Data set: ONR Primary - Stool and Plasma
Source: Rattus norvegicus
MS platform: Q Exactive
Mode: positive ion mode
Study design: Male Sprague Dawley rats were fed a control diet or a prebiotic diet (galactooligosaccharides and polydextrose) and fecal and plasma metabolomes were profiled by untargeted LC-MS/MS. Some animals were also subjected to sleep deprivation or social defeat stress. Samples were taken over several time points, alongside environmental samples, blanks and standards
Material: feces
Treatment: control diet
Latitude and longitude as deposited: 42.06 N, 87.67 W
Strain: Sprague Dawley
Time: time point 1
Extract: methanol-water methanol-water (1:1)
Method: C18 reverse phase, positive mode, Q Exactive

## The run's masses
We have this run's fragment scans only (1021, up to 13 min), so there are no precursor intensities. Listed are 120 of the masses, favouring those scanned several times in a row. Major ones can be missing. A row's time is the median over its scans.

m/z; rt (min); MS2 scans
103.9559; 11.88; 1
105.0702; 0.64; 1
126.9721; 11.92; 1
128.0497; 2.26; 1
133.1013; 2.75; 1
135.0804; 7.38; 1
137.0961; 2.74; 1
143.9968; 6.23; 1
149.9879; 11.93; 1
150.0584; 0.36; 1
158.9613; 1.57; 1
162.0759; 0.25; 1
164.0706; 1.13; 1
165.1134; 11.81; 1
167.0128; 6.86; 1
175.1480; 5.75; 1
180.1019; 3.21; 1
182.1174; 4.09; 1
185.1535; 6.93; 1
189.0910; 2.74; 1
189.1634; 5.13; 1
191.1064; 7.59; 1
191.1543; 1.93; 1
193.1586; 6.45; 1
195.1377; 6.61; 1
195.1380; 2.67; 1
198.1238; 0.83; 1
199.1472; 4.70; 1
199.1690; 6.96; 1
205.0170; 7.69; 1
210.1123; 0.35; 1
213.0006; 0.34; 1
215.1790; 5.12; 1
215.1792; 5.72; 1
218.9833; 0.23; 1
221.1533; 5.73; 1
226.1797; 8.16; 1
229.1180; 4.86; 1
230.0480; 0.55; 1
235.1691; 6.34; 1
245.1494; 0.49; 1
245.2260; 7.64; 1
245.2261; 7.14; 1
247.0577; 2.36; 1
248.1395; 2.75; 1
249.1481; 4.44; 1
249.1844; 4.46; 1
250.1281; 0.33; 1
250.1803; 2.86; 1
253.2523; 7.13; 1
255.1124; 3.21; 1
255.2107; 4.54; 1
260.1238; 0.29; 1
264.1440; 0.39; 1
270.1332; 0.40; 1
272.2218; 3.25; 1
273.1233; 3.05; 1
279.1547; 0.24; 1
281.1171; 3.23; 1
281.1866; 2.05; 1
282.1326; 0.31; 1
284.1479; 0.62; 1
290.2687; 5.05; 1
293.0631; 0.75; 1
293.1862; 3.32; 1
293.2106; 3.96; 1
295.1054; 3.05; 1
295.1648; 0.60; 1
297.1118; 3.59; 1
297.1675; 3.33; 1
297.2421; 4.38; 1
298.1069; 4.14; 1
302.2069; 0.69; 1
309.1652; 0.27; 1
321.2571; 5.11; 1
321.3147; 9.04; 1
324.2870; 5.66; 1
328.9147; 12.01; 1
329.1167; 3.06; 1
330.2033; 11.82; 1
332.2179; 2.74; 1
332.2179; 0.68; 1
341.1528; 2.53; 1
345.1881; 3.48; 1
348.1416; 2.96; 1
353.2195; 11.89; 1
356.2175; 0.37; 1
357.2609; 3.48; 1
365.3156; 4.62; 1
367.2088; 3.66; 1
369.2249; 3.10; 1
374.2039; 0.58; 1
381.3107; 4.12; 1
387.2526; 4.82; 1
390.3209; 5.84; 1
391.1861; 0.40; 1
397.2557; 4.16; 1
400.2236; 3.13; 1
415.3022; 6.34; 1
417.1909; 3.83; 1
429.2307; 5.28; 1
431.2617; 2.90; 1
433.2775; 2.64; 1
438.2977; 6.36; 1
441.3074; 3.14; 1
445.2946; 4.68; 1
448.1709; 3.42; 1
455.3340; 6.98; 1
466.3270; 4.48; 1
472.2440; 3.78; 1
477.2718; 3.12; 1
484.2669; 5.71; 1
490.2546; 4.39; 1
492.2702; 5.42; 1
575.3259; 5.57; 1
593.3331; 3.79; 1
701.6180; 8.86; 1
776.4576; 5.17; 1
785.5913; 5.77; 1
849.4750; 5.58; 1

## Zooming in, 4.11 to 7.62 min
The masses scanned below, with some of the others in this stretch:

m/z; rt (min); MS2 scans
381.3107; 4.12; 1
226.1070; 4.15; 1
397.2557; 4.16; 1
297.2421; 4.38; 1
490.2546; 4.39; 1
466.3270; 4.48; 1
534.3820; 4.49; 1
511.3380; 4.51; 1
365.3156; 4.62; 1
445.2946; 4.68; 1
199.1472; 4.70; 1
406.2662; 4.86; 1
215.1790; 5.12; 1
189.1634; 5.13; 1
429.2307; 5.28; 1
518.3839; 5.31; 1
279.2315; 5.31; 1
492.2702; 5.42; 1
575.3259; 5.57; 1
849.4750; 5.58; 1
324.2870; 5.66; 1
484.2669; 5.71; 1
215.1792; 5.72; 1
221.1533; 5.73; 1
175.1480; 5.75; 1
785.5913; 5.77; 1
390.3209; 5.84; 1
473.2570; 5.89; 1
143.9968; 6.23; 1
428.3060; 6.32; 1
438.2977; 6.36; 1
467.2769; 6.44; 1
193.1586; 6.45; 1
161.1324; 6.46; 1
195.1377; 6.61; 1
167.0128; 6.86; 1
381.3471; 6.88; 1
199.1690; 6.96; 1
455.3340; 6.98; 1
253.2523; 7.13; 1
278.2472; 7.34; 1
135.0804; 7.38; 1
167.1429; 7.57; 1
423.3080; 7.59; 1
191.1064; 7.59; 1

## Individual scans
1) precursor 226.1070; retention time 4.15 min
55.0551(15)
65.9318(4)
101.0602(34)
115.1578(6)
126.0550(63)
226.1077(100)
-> C11H16NO4+; most likely C11H15NO4 as [M+H]+. No structure assigned.
Fragment ions: m/z 55.0551 C4H7+; m/z 101.0602 C5H9O2+; m/z 126.0550 C6H8NO2+; m/z 226.1077 precursor
Candidates for C11H15NO4 [M+H]+, with the chance of each: Cc1c(O)c(=O)ccn1C1CCC(CO)O1 22%; 5-(3-hydroxy-2-methyl-4-oxo-1-pyridinyl)pentanoic acid, Cc1c(O)c(=O)ccn1CCCCC(=O)O 8%; Cc1cn(C2CCC(CO)O2)c(=O)cc1O 4%; none of these 66%

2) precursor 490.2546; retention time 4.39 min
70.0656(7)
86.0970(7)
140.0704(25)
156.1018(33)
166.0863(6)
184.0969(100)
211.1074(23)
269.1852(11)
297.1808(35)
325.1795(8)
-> Best ion formula, uncertain: C25H36N3O7+. Likely class: Carboxylic acids and derivatives.
Fragment ions: m/z 70.0656 C4H8N+; m/z 86.0970 C5H12N+; m/z 140.0704 C7H10NO2+; m/z 156.1018 C8H14NO2+; m/z 166.0863 C9H12NO2+; m/z 184.0969 C9H14NO3+; m/z 211.1074 C10H15N2O3+; m/z 297.1808 C15H25N2O4+; m/z 325.1795 C21H25O3+

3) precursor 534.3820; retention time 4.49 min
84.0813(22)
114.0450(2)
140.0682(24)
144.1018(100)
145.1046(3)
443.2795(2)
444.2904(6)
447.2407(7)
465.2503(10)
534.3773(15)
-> Low-mass fragments fit 144.1018 C7H14NO2+, 84.0813 C5H10N+. Often a marker: 84.0813 (lysine or pipecolate immonium); isomers are possible. Candidate ion formulas, none certain: C28H56NO6S+, score 0.20. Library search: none.

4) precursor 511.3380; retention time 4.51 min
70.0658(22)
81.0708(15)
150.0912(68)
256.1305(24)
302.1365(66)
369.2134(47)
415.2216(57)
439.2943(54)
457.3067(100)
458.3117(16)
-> Precursor loses 3 H2O to 457.3067. Low-mass fragments fit 150.0912 C9H12NO+, 70.0658 C4H8N+. Often a marker: 70.0658 (proline immonium); isomers are possible. Candidate ion formulas, none certain: C27H47N2O7+, score 0.08. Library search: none.

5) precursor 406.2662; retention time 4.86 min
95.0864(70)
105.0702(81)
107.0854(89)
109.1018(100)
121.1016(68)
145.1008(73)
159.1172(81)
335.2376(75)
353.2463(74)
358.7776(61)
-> Best ion formula, uncertain: C24H37O5+. The selected precursor is its M+1 isotope peak.

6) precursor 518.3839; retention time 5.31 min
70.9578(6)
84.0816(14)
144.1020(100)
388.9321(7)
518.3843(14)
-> Best ion formula, uncertain: C31H52NO5+.
Fragment ions: m/z 84.0816 C5H10N+; m/z 144.1020 C7H14NO2+; m/z 518.3843 precursor

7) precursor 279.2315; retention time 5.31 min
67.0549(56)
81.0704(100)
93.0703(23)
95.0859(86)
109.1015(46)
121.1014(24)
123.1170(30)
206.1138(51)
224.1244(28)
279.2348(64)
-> Low-mass fragments fit 123.1170 C9H15+, 121.1014 C9H13+, 109.1015 C8H13+, 95.0859 C7H11+, 93.0703 C7H9+, 81.0704 C6H9+. No confident formula. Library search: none.

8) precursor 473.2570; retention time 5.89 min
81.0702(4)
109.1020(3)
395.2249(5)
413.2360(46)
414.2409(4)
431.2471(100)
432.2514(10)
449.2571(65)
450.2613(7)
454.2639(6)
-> Precursor loses C2H2O to 431.2471, C2H4O2 to 413.2360. No confident formula. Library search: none.

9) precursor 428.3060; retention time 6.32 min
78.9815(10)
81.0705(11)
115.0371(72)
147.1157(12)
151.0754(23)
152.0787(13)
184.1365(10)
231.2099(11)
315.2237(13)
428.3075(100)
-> Low-mass fragments fit 81.0705 C6H9+. No confident formula. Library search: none.

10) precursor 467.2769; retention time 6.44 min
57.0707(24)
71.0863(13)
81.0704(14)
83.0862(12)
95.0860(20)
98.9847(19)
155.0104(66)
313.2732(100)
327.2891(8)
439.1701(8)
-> Best ion formula, uncertain: C22H44O8P+.
Fragment ions: m/z 57.0707 C4H9+; m/z 71.0863 C5H11+; m/z 81.0704 C6H9+; m/z 83.0862 C6H11+; m/z 95.0860 C7H11+; m/z 98.9847 H4O4P+; m/z 155.0104 C3H8O5P+; m/z 313.2732 C19H37O3+; m/z 327.2891 C20H39O3+

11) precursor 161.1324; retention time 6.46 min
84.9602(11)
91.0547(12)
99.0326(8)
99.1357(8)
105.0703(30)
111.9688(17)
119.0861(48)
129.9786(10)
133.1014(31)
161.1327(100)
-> Ion formula C12H17+; adduct and structure open. This scan alone may not settle the call.
Fragment ions: m/z 91.0547 C7H7+; m/z 105.0703 C8H9+; m/z 119.0861 C9H11+; m/z 133.1014 C10H13+; m/z 161.1327 precursor

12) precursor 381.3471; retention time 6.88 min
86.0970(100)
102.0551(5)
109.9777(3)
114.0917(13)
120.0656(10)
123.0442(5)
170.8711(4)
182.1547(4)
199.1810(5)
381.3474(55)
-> Best ion formula, uncertain: C23H45N2O2+.
Fragment ions: m/z 86.0970 C5H12N+; m/z 102.0551 C4H8NO2+; m/z 114.0917 C6H12NO+; m/z 123.0442 C7H7O2+; m/z 199.1810 C11H23N2O+; m/z 381.3474 precursor

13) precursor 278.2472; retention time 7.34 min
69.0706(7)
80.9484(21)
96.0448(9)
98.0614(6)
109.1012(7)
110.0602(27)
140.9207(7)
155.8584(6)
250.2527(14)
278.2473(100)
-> Ion formula C18H32NO+; adduct and structure open. This scan alone may not settle the call.

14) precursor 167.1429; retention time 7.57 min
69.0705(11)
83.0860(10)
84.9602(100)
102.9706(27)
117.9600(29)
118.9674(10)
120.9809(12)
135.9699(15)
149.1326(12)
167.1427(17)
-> Best ion formula, uncertain: C11H19O+. Much of the strong signal is not assigned to this ion.

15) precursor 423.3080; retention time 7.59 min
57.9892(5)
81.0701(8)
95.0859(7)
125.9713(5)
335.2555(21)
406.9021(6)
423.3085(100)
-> C23H44NaO5+; most likely C23H44O5 as [M+Na]+. No structure assigned.
Fragment ions: m/z 81.0701 C6H9+; m/z 95.0859 C7H11+; m/z 335.2555 C19H36NaO3+; m/z 423.3085 precursor

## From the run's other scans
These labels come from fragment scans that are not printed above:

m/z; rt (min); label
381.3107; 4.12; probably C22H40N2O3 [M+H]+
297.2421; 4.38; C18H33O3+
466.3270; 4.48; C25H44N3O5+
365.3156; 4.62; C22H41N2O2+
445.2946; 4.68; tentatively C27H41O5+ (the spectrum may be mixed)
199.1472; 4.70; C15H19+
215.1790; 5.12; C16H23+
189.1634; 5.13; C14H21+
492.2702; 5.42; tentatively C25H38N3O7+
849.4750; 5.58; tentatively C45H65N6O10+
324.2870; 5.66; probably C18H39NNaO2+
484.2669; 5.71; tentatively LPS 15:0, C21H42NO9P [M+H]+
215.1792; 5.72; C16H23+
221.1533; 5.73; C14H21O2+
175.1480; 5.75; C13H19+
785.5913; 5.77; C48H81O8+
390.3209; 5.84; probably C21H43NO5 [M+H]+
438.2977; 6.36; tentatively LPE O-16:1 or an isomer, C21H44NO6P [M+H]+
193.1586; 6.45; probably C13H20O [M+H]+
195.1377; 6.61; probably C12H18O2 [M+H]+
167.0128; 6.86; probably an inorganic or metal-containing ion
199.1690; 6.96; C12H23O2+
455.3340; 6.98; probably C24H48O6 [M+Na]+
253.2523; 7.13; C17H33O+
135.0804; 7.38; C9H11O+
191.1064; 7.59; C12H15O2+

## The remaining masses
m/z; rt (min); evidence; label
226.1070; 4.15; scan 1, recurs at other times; probably C11H15NO4 [M+H]+ (perhaps background, or a peak's tail)
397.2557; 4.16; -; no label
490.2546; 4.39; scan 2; tentatively C25H36N3O7+
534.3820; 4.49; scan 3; no label
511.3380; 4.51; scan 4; no label
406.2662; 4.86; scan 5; perhaps an isotope peak of C24H37O5+
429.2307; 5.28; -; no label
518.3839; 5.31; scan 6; tentatively C31H52NO5+
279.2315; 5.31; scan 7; no label
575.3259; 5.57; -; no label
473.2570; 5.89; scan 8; no label
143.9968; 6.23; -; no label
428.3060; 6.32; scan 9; no label
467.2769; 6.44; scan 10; tentatively C22H44O8P+
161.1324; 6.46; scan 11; probably C12H17+
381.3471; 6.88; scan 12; tentatively C23H45N2O2+
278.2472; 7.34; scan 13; probably C18H32NO+
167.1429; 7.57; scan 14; tentatively C11H19O+ (the spectrum may be mixed)
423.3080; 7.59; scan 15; probably C23H44O5 [M+Na]+